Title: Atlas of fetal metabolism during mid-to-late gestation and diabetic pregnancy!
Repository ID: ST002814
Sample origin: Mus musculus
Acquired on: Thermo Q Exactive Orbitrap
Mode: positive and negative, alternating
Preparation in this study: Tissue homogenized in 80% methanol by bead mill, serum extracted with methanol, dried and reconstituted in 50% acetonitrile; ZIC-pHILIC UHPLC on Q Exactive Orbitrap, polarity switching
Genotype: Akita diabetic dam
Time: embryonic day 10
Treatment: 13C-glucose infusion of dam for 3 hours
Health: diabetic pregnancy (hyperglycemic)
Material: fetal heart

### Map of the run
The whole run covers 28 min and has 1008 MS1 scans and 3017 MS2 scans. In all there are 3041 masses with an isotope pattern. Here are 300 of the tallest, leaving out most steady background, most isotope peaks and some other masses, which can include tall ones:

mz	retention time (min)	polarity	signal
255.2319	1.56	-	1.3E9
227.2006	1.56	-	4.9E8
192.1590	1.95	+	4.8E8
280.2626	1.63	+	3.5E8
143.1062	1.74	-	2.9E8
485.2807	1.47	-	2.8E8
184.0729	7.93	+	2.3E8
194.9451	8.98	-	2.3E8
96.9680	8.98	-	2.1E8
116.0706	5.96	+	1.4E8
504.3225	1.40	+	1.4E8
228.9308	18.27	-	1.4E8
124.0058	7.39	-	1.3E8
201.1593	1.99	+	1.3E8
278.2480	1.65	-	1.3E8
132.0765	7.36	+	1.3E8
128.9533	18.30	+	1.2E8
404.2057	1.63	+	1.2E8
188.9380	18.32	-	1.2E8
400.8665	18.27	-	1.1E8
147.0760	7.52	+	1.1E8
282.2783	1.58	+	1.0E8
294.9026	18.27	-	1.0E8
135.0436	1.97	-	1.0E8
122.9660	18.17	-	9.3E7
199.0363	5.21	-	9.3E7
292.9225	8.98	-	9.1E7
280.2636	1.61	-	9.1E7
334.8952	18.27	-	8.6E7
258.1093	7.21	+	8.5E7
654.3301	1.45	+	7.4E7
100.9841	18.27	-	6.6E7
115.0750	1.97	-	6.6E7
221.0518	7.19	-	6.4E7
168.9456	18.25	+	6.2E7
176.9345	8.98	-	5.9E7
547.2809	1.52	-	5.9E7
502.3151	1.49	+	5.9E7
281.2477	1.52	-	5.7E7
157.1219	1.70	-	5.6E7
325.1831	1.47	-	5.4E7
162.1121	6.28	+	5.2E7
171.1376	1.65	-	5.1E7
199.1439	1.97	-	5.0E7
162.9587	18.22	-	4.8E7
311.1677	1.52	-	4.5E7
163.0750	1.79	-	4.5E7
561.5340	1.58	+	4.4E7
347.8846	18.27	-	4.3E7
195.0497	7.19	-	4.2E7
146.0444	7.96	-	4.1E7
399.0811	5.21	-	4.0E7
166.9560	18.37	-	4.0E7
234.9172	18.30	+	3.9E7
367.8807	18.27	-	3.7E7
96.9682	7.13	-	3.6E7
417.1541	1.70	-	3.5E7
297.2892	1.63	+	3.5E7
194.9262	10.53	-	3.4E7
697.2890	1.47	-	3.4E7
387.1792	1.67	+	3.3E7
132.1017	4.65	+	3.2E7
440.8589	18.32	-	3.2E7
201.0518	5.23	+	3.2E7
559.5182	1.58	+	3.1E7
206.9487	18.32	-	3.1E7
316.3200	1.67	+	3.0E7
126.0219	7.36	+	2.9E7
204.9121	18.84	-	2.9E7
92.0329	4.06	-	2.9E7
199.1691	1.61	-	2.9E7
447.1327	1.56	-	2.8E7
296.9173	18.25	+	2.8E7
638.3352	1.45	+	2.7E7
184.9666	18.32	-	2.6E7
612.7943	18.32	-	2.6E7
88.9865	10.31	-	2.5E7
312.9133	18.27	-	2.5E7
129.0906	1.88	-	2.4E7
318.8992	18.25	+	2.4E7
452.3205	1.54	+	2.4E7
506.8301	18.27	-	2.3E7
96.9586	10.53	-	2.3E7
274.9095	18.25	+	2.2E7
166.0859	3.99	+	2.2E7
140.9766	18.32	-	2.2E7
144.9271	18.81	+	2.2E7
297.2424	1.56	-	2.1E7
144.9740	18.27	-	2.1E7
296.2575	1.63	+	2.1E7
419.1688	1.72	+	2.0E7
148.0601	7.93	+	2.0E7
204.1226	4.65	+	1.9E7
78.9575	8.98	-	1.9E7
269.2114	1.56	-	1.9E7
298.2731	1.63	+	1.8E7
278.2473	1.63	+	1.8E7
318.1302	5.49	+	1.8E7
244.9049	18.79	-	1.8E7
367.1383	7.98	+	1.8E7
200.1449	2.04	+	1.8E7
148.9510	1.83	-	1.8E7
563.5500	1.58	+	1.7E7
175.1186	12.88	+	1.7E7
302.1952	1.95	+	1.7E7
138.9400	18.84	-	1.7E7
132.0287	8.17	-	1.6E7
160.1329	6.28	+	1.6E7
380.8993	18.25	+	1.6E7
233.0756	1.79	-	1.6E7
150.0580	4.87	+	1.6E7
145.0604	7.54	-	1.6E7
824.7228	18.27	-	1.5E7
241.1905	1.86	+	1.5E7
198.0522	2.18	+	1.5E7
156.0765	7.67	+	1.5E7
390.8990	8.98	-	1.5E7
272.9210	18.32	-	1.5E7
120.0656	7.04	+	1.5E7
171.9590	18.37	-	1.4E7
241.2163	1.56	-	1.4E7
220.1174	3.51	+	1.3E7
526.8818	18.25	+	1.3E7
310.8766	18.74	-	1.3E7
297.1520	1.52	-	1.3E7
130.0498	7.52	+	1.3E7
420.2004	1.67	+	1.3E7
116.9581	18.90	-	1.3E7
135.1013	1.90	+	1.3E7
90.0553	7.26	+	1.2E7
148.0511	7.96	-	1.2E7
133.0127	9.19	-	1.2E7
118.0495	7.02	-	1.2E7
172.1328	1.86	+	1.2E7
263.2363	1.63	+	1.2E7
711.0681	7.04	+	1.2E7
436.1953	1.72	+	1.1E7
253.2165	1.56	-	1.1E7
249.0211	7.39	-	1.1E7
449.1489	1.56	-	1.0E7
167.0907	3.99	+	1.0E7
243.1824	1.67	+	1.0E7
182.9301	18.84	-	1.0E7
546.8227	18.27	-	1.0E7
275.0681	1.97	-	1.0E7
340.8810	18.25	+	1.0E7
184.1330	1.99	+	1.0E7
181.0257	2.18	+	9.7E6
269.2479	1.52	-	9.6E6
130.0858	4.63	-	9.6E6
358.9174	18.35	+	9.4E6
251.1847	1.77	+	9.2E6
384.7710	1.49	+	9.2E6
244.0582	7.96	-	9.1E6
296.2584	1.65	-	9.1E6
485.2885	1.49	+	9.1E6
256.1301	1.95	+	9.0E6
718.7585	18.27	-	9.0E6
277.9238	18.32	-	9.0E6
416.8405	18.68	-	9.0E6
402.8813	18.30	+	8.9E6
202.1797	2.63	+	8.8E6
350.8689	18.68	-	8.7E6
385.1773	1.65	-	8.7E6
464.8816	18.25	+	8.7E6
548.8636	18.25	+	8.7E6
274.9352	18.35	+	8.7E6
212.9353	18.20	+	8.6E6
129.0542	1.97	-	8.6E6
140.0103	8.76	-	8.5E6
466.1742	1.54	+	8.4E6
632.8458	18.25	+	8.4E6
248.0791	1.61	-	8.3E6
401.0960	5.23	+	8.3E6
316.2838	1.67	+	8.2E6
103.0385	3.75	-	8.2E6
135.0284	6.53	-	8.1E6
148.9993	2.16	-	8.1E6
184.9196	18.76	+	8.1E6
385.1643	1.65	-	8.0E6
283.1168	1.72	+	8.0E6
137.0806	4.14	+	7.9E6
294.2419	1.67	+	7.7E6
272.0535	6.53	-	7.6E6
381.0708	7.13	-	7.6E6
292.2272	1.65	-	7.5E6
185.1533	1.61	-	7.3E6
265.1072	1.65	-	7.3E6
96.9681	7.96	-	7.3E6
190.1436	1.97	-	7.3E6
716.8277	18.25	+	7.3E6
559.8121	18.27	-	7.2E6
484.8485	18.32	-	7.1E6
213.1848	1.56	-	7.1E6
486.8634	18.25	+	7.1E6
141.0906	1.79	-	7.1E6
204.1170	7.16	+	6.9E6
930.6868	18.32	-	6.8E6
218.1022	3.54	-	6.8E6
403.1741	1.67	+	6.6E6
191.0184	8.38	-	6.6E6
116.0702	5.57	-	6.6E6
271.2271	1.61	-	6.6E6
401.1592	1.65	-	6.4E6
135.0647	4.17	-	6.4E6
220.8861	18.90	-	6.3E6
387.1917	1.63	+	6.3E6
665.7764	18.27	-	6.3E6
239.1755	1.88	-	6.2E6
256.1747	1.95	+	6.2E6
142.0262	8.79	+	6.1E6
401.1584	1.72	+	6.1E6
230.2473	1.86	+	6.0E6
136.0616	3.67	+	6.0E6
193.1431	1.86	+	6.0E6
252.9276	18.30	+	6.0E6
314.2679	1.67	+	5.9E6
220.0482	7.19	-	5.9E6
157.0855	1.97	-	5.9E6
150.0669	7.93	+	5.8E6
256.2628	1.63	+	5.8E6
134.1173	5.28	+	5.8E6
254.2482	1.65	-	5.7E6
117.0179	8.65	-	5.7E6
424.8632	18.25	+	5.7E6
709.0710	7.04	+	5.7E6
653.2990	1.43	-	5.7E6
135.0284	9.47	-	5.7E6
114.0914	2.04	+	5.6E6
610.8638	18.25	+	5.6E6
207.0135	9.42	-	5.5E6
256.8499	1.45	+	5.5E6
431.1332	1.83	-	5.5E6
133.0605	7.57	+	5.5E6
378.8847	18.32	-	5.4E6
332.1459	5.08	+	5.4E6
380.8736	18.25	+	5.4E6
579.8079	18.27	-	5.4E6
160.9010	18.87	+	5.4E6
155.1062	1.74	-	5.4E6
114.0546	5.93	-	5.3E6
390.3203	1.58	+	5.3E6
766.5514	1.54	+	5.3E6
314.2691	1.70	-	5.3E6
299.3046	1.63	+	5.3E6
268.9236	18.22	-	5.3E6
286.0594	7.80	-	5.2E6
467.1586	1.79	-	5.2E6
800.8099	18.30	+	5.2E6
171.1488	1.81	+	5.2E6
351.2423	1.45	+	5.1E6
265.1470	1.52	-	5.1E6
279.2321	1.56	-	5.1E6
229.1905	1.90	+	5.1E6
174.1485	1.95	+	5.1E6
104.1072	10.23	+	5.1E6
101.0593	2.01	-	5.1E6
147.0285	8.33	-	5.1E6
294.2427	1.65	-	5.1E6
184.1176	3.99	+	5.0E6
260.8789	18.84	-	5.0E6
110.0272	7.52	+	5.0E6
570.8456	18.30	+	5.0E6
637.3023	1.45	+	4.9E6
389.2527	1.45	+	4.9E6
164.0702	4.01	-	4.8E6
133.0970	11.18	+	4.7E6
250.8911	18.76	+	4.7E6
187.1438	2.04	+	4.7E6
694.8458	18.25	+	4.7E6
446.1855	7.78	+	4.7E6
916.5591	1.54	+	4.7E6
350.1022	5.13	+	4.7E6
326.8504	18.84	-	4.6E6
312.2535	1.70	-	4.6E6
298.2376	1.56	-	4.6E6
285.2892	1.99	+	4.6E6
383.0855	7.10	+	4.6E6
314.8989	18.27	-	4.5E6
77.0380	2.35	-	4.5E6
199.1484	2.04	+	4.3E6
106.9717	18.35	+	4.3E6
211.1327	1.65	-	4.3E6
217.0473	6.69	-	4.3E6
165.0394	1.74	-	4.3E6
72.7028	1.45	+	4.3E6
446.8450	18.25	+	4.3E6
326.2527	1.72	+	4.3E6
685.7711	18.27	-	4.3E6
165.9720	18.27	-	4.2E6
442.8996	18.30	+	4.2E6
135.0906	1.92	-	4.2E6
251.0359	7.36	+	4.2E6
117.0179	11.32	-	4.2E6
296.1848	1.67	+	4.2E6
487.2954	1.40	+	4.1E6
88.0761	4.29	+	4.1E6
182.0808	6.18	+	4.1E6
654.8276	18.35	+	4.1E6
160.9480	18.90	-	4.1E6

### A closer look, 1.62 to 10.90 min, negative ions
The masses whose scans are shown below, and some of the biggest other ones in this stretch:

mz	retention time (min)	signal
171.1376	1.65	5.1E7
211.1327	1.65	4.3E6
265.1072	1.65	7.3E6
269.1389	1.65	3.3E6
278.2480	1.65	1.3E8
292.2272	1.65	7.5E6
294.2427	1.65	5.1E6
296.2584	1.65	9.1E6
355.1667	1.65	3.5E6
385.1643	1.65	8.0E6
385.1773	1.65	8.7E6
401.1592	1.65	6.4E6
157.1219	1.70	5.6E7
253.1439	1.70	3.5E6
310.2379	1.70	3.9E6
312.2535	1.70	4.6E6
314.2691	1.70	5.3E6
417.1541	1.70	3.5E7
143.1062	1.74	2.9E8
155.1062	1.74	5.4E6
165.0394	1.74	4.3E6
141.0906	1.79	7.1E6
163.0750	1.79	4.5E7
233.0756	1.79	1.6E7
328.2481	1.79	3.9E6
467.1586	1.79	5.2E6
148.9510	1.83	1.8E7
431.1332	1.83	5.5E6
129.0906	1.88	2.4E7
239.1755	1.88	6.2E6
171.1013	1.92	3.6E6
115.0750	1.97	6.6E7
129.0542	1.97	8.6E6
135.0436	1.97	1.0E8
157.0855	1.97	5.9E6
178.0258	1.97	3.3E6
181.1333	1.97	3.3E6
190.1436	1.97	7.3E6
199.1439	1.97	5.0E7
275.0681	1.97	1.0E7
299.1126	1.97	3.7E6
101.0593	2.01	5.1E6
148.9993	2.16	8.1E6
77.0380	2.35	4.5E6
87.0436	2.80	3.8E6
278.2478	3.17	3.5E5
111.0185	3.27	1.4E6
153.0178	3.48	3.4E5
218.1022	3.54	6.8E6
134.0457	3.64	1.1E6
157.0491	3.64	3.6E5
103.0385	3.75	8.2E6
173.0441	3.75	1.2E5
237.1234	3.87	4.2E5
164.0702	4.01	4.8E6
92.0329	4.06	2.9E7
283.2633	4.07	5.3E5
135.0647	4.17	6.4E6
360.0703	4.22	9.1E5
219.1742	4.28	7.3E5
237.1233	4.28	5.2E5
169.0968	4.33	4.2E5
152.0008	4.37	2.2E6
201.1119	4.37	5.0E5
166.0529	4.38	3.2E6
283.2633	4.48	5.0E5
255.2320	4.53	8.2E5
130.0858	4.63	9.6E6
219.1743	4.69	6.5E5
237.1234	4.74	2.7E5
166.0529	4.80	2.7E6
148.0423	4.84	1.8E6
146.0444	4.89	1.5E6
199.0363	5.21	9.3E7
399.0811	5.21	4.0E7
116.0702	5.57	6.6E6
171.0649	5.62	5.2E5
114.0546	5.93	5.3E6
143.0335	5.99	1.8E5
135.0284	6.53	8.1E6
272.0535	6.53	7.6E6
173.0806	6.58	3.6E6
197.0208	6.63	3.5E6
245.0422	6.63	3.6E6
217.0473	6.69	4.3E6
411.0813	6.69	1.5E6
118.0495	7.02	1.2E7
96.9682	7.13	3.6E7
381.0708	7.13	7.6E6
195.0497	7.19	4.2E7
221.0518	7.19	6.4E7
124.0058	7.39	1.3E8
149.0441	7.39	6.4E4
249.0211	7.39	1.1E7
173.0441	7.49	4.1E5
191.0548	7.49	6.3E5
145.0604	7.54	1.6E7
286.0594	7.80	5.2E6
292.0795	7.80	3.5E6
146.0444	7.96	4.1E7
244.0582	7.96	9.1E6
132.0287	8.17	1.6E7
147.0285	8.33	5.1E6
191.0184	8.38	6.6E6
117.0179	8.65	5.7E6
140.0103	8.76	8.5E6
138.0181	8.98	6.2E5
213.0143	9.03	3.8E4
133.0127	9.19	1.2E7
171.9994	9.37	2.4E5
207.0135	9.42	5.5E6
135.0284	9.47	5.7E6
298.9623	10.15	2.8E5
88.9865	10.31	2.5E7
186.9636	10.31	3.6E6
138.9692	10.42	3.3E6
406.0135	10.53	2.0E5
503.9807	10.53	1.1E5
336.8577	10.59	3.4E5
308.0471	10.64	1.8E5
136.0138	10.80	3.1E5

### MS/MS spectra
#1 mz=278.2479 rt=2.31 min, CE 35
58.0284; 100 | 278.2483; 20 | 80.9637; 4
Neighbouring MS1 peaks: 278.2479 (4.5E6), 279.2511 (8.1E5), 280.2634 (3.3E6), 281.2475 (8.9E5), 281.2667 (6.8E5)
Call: Ion formula probably C18H32NO-.

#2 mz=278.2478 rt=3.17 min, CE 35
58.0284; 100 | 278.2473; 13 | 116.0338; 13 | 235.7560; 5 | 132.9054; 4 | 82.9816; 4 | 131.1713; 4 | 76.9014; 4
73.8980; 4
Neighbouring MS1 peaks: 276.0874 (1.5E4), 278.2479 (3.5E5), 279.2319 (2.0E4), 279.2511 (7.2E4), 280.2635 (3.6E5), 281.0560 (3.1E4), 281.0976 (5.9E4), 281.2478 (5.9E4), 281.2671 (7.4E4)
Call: Ion formula probably C18H32NO-.

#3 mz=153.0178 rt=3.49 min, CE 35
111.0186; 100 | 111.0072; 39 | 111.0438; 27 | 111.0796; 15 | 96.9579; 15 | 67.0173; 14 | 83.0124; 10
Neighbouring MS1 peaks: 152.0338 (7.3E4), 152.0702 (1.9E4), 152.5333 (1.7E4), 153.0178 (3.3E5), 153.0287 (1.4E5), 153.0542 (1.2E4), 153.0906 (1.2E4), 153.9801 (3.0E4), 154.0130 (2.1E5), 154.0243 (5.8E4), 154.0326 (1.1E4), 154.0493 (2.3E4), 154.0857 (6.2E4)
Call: Neutral losses: C2H2O to 111.0072, C3H2O3 to 67.0173.

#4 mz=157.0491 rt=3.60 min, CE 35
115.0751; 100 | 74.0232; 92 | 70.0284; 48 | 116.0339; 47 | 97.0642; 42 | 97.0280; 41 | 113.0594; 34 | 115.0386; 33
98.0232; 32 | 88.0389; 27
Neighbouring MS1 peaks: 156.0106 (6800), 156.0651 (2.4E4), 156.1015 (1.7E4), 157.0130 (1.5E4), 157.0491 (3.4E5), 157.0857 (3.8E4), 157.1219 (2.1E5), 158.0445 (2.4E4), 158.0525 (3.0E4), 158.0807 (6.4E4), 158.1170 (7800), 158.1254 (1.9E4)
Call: Neutral losses: C2H2O to 115.0386, CO2 to 113.0594, C2H4O2 to 97.0280.

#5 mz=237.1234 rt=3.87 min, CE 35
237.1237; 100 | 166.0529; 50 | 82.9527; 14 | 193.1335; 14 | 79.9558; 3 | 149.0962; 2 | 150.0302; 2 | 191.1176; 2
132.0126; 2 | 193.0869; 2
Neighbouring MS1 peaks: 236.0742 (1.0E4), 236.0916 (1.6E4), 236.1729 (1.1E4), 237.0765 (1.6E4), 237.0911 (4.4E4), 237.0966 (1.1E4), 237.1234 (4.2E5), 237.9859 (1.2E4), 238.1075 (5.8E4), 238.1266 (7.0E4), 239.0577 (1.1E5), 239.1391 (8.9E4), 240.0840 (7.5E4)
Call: Ion formula probably C12H17N2O3-. This scan alone may not settle the call.

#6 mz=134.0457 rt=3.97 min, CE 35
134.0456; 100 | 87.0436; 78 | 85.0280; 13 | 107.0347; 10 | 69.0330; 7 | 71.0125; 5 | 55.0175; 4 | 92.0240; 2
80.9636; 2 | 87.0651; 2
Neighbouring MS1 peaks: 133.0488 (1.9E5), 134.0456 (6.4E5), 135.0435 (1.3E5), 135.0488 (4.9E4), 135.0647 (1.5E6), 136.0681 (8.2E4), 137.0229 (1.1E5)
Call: Neutral losses: HCN to 107.0347. Fragments with one fitting formula: 107.0347 C3H7O4-.

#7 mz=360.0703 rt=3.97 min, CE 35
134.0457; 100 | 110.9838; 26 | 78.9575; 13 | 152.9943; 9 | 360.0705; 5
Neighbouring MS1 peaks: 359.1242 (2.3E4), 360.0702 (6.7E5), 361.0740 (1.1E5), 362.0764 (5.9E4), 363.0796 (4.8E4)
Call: Likely COP(=O)(O)OCC1OC(n2cnc3c(N)ncnc32)C(O)C1O (C11H16N5O7P, [M-H]-).
Possible structures for C11H16N5O7P [M-H]- (probability): COP(=O)(O)OCC1OC(n2cnc3c(N)ncnc32)C(O)C1O (72%) | COP(=O)(O)OC1C(CO)OC(n2cnc3c(N)ncnc32)C1O (3%) | other (25%)
Peaks: 134.0457 C4H8NO4- | 360.0705 precursor

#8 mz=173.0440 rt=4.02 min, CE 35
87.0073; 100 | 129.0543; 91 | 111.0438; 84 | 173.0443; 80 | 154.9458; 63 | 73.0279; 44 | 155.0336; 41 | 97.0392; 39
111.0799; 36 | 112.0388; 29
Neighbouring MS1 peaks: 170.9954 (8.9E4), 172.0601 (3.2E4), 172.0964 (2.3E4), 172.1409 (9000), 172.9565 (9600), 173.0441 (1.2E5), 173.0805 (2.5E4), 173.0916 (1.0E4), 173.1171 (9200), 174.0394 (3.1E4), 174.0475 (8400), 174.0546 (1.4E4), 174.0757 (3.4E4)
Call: Ion formula probably C7H9O5-. This spectrum alone may not be enough to confirm it.

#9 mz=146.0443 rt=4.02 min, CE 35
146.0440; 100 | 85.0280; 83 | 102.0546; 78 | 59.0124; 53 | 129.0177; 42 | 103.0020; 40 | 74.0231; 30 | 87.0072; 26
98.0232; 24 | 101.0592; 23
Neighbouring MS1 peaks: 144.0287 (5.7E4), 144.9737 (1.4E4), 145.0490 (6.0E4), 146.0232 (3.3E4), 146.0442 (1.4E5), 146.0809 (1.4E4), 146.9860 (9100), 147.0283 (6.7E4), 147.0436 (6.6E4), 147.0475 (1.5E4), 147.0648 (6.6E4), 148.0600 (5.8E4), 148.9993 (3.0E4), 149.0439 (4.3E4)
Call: Neutral losses: NH3 to 129.0177, CO2 to 102.0546.

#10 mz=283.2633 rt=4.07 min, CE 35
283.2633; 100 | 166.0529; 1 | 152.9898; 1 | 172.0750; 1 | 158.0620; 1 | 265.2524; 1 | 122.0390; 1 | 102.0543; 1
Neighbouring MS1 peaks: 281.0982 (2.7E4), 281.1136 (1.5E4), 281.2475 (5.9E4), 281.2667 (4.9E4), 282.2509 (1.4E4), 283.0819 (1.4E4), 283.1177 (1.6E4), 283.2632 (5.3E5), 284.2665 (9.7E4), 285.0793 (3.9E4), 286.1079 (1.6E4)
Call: Likely formula C18H36O2 ([M-H]-, ion C18H35O2-).

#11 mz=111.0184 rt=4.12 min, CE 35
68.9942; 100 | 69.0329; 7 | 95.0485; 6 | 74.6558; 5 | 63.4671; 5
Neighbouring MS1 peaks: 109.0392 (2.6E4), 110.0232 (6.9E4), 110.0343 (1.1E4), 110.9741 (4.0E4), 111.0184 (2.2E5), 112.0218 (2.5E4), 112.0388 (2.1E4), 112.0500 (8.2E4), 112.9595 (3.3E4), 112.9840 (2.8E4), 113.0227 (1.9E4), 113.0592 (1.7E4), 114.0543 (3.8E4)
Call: Reads as inorganic or metal-containing ion. This scan alone may not settle the call.

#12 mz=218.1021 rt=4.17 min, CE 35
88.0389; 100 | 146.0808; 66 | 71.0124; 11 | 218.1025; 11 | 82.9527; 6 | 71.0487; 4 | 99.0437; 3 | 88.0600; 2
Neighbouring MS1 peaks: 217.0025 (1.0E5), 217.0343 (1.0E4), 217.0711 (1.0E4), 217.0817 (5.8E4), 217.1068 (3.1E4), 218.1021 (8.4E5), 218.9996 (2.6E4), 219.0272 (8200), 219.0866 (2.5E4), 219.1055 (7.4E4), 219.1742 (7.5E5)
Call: Best structure, with high confidence: pantothenic acid, CC(C)(CO)C(O)C(=O)NCCC(=O)O (C9H17NO5, [M-H]-).

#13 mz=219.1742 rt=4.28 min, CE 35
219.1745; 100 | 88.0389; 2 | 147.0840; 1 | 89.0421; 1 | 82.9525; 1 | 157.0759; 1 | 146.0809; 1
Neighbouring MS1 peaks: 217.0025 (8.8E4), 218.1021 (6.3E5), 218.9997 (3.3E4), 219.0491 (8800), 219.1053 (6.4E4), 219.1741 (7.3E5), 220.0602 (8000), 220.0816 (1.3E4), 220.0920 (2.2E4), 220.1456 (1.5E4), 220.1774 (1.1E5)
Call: The ion is C15H23O-. This scan alone may not settle the call.

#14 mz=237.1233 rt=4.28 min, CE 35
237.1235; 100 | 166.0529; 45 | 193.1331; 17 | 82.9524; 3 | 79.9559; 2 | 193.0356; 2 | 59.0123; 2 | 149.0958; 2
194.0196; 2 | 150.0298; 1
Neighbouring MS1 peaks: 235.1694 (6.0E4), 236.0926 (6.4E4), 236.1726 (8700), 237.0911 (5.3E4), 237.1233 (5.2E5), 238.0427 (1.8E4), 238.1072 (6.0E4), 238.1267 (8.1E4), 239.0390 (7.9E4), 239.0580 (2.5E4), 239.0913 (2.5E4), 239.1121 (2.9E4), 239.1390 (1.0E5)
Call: Ion formula probably C12H17N2O3-. This scan alone may not settle the call.

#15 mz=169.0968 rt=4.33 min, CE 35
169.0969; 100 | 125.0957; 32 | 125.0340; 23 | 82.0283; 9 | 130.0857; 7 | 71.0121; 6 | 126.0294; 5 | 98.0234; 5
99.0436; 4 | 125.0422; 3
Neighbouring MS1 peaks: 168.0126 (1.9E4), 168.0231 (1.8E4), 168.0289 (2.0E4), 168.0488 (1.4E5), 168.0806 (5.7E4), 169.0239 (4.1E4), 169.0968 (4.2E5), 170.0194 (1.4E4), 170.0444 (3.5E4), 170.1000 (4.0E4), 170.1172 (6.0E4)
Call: The ion is C8H13N2O2-. This scan alone may not settle the call.

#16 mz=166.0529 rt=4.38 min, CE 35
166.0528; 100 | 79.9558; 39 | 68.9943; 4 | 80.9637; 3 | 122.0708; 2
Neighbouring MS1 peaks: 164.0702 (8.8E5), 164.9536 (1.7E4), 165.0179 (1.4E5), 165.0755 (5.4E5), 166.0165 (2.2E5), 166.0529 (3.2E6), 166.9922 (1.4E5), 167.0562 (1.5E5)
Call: Reads as inorganic or metal-containing ion. This scan alone may not settle the call.

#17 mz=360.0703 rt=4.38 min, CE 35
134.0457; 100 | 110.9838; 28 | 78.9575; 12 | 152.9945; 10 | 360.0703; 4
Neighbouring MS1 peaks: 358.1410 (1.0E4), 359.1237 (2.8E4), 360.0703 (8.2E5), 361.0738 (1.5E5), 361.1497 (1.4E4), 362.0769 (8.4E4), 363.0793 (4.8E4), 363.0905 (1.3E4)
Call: Likely COP(=O)(O)OCC1OC(n2cnc3c(N)ncnc32)C(O)C1O (C11H16N5O7P, [M-H]-).
Possible structures for C11H16N5O7P [M-H]- (probability): COP(=O)(O)OCC1OC(n2cnc3c(N)ncnc32)C(O)C1O (72%) | COP(=O)(O)OC1C(CO)OC(n2cnc3c(N)ncnc32)C1O (3%) | other (25%)
Peaks: 134.0457 C4H8NO4- | 360.0703 precursor

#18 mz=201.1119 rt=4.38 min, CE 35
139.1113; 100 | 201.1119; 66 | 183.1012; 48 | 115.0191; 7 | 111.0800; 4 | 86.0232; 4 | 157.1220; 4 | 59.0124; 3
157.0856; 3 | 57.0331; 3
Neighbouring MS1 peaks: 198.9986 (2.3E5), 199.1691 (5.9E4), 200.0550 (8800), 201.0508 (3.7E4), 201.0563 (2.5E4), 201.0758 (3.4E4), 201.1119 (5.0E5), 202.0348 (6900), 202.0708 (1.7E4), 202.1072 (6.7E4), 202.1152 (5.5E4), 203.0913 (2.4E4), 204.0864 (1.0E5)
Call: Ion formula probably C10H17O4-. This spectrum alone may not be enough to confirm it.

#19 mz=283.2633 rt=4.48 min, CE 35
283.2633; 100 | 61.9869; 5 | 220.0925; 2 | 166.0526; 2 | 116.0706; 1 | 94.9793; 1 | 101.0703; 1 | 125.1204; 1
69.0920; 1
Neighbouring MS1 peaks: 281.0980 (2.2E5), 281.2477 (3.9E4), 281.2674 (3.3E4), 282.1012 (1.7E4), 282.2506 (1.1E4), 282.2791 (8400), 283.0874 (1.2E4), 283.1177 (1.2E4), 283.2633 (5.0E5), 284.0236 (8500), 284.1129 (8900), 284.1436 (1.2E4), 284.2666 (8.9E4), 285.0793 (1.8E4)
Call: Ion formula probably C18H35O2-.

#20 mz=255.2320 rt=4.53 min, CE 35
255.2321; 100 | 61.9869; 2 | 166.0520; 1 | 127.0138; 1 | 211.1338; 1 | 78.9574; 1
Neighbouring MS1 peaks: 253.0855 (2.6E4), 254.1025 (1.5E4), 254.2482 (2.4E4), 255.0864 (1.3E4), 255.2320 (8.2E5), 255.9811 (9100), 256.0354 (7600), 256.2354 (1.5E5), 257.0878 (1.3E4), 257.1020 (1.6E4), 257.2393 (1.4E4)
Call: Ion formula probably C16H31O2-.

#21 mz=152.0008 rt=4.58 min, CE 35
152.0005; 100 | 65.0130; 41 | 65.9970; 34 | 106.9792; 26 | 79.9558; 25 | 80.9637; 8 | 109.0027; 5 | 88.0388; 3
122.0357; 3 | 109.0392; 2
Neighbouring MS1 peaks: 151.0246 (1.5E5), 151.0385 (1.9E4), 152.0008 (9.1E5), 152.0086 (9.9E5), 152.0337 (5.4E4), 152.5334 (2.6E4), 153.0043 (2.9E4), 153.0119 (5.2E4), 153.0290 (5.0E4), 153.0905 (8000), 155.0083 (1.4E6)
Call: Neutral losses: CH3NO to 106.9792. The spectrum may be mixed.

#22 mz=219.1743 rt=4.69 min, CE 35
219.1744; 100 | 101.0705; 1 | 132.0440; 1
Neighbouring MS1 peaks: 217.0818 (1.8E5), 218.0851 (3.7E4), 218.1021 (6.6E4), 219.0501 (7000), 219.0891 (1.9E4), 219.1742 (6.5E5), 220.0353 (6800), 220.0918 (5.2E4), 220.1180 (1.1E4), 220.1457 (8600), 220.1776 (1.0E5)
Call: Ion formula probably C15H23O-. This scan alone may not settle the call.

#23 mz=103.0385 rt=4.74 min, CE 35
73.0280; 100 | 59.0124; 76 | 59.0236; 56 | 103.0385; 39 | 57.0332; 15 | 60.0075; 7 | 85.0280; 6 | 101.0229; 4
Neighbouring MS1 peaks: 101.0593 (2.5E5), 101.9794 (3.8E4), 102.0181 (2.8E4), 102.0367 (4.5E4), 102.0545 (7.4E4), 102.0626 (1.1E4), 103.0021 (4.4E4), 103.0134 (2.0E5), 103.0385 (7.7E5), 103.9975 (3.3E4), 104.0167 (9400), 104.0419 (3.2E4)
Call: Neutral losses: CH2O to 73.0280, CH2O2 to 57.0332.

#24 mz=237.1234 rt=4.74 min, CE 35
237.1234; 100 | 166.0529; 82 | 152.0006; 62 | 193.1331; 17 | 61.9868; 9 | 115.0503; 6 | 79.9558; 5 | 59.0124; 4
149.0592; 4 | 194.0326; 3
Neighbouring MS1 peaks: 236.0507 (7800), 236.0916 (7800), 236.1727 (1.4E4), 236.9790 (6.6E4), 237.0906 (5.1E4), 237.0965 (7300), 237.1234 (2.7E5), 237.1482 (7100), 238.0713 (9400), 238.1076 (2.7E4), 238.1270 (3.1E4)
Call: Ion formula probably C12H17N2O3-. This scan alone may not settle the call.

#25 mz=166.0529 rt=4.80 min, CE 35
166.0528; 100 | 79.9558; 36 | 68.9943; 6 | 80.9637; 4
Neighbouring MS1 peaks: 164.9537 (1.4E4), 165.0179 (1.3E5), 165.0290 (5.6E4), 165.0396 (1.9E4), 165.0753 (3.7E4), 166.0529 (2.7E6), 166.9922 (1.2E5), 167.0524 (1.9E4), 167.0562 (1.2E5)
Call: Reads as inorganic or metal-containing ion. This scan alone may not settle the call.

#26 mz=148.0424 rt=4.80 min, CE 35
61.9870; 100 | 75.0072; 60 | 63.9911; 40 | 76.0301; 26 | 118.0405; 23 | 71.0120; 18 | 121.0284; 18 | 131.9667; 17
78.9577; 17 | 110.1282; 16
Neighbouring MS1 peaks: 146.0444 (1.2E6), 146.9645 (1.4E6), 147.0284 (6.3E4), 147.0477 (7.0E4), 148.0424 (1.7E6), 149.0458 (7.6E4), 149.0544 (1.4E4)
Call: Ion formula probably C5H8NO4-. The selected precursor is its M+2 isotope peak.

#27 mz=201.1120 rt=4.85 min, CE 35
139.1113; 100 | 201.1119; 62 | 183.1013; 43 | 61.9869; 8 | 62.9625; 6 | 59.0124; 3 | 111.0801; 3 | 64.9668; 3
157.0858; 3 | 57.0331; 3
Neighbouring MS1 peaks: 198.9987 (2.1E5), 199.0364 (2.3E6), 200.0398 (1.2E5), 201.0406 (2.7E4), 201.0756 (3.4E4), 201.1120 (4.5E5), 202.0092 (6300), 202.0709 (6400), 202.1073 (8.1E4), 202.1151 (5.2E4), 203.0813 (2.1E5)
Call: Ion formula probably C10H17O4-. This spectrum alone may not be enough to confirm it.

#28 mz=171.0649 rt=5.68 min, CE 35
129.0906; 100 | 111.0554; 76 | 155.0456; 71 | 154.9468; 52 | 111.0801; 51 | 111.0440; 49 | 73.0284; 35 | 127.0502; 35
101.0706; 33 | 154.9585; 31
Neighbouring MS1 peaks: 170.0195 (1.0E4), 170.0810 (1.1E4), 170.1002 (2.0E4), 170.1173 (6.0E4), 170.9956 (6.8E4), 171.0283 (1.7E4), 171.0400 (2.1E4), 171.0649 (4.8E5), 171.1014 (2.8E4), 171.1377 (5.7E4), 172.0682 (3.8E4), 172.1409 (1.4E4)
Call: Neutral losses: C2H4O2 to 111.0440. Fragments with one fitting formula: 155.0456 C6H7N2O3-.

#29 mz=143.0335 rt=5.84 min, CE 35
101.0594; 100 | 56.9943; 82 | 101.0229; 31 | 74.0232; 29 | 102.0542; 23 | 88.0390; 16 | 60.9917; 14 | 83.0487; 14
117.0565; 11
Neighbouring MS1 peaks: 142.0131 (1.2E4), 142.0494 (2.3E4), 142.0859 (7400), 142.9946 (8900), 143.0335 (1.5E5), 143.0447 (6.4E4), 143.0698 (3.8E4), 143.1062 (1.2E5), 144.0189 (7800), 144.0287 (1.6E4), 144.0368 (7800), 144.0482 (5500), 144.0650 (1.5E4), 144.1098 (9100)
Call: Neutral losses: C2H2O to 101.0229. The spectrum may be mixed.

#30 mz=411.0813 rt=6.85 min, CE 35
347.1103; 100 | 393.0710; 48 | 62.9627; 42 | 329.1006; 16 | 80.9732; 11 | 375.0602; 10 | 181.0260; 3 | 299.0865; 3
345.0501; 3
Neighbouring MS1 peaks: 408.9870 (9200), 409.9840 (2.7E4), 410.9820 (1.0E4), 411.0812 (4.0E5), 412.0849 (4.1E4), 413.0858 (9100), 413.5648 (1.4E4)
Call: Neutral losses: H2O to 393.0710, 2 H2O to 375.0602.

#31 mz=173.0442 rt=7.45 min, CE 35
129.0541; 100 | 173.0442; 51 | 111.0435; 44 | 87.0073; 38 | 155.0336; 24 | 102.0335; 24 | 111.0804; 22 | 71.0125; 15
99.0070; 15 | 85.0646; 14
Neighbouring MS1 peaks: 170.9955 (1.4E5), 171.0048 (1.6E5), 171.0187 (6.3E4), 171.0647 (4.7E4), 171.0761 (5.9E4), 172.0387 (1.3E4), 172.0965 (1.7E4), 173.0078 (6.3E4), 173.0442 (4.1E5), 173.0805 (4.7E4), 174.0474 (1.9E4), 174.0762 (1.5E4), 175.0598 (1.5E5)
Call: Ion formula probably C7H9O5-. This spectrum alone may not be enough to confirm it.

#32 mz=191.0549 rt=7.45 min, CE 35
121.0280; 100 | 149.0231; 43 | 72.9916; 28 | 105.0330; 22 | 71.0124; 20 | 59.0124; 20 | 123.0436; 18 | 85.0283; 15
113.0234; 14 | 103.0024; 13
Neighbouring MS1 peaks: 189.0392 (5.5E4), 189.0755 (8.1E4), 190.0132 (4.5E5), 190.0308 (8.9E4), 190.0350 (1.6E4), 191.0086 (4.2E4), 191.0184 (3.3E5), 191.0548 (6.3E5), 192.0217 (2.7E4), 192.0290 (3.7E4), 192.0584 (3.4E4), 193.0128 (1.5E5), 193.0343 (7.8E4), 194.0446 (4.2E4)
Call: Ion formula probably C7H11O6-. Some main peaks are unassigned, so the spectrum may be mixed.

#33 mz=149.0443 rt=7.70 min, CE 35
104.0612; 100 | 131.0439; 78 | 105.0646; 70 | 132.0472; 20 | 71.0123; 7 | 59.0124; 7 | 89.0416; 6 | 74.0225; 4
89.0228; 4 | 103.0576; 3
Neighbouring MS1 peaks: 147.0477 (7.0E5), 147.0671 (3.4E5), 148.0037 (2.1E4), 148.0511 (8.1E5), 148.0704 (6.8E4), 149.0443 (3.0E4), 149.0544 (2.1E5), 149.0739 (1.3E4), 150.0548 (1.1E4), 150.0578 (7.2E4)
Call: Ion formula probably C5H9O5-. Another ion of the same compound would help confirm this. Some main peaks are unassigned, so the spectrum may be mixed. The spectrum may be mixed.

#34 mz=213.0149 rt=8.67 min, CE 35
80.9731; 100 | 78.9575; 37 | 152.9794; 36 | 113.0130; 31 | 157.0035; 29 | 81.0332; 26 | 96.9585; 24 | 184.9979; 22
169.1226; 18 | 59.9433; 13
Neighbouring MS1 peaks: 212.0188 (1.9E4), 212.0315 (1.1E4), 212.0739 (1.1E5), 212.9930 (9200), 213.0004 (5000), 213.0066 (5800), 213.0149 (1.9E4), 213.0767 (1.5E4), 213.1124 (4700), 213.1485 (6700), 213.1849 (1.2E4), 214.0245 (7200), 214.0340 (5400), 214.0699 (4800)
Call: Reads as inorganic or metal-containing ion. The spectrum may be mixed.

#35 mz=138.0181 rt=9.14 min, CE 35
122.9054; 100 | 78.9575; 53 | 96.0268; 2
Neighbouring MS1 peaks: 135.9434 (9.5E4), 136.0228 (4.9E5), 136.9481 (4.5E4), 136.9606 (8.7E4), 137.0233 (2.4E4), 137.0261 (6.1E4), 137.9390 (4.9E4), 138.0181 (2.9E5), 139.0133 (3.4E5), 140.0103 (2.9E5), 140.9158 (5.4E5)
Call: Reads as inorganic or metal-containing ion.

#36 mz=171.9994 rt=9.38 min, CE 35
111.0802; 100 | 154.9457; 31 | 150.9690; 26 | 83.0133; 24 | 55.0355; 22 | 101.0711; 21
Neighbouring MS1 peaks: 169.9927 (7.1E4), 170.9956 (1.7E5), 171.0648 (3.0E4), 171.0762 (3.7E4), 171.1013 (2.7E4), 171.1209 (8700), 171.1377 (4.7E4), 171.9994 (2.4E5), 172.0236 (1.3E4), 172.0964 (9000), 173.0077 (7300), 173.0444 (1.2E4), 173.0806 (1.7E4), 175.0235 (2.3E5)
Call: Reads as inorganic or metal-containing ion. This scan alone may not settle the call.

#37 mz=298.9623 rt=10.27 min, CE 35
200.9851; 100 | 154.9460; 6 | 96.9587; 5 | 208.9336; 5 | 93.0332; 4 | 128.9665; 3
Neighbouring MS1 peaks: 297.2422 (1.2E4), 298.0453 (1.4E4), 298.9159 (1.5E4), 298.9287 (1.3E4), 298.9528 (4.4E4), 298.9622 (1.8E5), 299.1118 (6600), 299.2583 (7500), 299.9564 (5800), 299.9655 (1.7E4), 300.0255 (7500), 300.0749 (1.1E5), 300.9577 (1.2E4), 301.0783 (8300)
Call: Reads as inorganic or metal-containing ion.

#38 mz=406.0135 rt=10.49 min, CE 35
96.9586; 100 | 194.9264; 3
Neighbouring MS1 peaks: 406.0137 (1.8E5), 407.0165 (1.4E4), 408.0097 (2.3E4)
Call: Reads as inorganic or metal-containing ion.

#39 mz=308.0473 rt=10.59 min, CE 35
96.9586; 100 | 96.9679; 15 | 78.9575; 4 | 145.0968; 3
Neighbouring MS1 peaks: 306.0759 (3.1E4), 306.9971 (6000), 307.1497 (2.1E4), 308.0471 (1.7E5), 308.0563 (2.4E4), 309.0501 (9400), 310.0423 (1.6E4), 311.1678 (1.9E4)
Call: Reads as inorganic or metal-containing ion.

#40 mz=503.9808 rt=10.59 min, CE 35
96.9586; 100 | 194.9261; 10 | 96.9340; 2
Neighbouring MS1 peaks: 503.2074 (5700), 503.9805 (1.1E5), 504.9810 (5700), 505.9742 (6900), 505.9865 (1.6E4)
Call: Reads as inorganic or metal-containing ion.

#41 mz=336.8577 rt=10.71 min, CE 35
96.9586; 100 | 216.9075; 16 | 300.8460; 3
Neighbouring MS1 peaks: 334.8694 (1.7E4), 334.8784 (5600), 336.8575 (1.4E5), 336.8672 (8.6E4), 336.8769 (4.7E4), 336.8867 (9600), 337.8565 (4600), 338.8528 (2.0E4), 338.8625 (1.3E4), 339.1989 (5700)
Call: Reads as inorganic or metal-containing ion. The spectrum may be mixed.

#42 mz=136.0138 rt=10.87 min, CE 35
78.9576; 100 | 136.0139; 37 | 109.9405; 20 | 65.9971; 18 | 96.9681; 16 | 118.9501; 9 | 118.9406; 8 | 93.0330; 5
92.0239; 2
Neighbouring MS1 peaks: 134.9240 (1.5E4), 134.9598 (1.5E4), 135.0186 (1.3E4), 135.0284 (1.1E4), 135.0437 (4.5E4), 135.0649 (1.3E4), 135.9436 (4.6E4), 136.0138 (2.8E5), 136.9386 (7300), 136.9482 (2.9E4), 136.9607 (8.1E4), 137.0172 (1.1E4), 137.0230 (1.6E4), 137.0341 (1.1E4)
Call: Reads as inorganic or metal-containing ion.

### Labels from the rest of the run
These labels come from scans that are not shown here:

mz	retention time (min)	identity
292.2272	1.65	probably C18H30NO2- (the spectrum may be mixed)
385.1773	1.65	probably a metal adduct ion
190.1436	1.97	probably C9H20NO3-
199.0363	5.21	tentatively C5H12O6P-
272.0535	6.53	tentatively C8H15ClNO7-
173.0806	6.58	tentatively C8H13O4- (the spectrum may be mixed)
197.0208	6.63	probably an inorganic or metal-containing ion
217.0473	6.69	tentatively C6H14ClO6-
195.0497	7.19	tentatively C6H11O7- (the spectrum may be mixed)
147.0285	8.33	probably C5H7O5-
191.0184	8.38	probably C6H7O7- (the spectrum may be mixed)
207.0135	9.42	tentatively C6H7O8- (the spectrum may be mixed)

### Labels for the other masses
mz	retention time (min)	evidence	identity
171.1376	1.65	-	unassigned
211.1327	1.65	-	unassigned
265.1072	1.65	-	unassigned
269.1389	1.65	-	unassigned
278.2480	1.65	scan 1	tentatively C18H32NO-
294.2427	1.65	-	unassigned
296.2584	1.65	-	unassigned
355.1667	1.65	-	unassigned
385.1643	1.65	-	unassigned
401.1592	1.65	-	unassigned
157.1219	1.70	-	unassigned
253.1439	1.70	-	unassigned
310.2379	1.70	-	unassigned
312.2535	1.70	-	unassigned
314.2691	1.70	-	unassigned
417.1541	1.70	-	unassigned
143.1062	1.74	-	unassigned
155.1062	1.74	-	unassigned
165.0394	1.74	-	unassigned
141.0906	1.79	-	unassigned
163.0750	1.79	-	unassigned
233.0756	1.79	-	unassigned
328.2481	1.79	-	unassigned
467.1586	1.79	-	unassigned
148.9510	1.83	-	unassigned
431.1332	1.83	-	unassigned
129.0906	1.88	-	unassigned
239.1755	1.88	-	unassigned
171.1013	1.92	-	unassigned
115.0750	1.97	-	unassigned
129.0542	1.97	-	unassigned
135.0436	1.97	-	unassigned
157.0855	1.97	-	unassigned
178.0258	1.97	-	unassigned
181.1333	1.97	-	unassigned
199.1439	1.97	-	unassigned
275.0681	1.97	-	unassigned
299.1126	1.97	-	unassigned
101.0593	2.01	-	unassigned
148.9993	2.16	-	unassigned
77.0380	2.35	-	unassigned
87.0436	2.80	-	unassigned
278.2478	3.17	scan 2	tentatively C18H32NO-
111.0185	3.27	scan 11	probably an inorganic or metal-containing ion
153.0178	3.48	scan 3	unassigned
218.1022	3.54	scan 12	likely pantothenic acid, C9H17NO5 [M-H]-
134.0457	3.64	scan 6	unassigned
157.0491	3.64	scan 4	unassigned
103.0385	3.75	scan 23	unassigned
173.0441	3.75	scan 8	tentatively C7H9O5-
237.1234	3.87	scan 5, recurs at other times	tentatively C12H17N2O3- (perhaps background, or a peak's tail)
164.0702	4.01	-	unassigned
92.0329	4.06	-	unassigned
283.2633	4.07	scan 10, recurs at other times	probably C18H36O2 [M-H]- (perhaps background, or a peak's tail)
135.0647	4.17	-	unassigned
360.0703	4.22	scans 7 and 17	likely COP(=O)(O)OCC1OC(n2cnc3c(N)ncnc32)C(O)C1O, C11H16N5O7P [M-H]-
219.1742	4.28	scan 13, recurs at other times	probably C15H23O- (perhaps background, or a peak's tail)
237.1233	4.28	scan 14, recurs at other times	tentatively C12H17N2O3- (perhaps background, or a peak's tail)
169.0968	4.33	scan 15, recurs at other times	probably C8H13N2O2- (perhaps background, or a peak's tail)
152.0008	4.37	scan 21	unassigned
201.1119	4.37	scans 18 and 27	tentatively C10H17O4-
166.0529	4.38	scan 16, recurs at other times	probably an inorganic or metal-containing ion (perhaps background, or a peak's tail)
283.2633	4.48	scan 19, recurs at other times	tentatively C18H35O2- (perhaps background, or a peak's tail)
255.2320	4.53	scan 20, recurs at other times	tentatively C16H31O2- (perhaps background, or a peak's tail)
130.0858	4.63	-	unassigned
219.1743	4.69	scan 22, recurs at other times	tentatively C15H23O- (perhaps background, or a peak's tail)
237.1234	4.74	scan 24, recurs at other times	tentatively C12H17N2O3- (perhaps background, or a peak's tail)
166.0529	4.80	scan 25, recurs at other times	probably an inorganic or metal-containing ion (perhaps background, or a peak's tail)
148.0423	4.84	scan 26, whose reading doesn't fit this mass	unassigned
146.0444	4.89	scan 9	unassigned
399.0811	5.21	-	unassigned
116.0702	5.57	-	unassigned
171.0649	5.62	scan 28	unassigned
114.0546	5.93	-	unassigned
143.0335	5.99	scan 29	unassigned
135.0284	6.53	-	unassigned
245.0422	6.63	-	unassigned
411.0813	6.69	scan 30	unassigned
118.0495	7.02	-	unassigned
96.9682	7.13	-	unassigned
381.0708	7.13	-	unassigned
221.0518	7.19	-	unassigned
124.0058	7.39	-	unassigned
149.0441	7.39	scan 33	tentatively C5H9O5- (the spectrum may be mixed)
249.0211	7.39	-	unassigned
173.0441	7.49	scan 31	tentatively C7H9O5-
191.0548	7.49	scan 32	tentatively C7H11O6- (the spectrum may be mixed)
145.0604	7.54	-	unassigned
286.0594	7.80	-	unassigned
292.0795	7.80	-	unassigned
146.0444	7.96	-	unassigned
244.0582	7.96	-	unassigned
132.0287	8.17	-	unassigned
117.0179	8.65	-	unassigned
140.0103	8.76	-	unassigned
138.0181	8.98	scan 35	probably an inorganic or metal-containing ion
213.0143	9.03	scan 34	probably an inorganic or metal-containing ion
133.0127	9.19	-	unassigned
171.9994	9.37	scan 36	probably an inorganic or metal-containing ion
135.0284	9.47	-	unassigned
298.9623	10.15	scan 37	probably an inorganic or metal-containing ion
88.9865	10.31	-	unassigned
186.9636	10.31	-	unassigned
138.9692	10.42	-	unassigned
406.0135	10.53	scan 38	probably an inorganic or metal-containing ion
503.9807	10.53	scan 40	probably an inorganic or metal-containing ion
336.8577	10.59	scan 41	probably an inorganic or metal-containing ion
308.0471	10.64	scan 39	probably an inorganic or metal-containing ion
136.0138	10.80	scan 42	probably an inorganic or metal-containing ion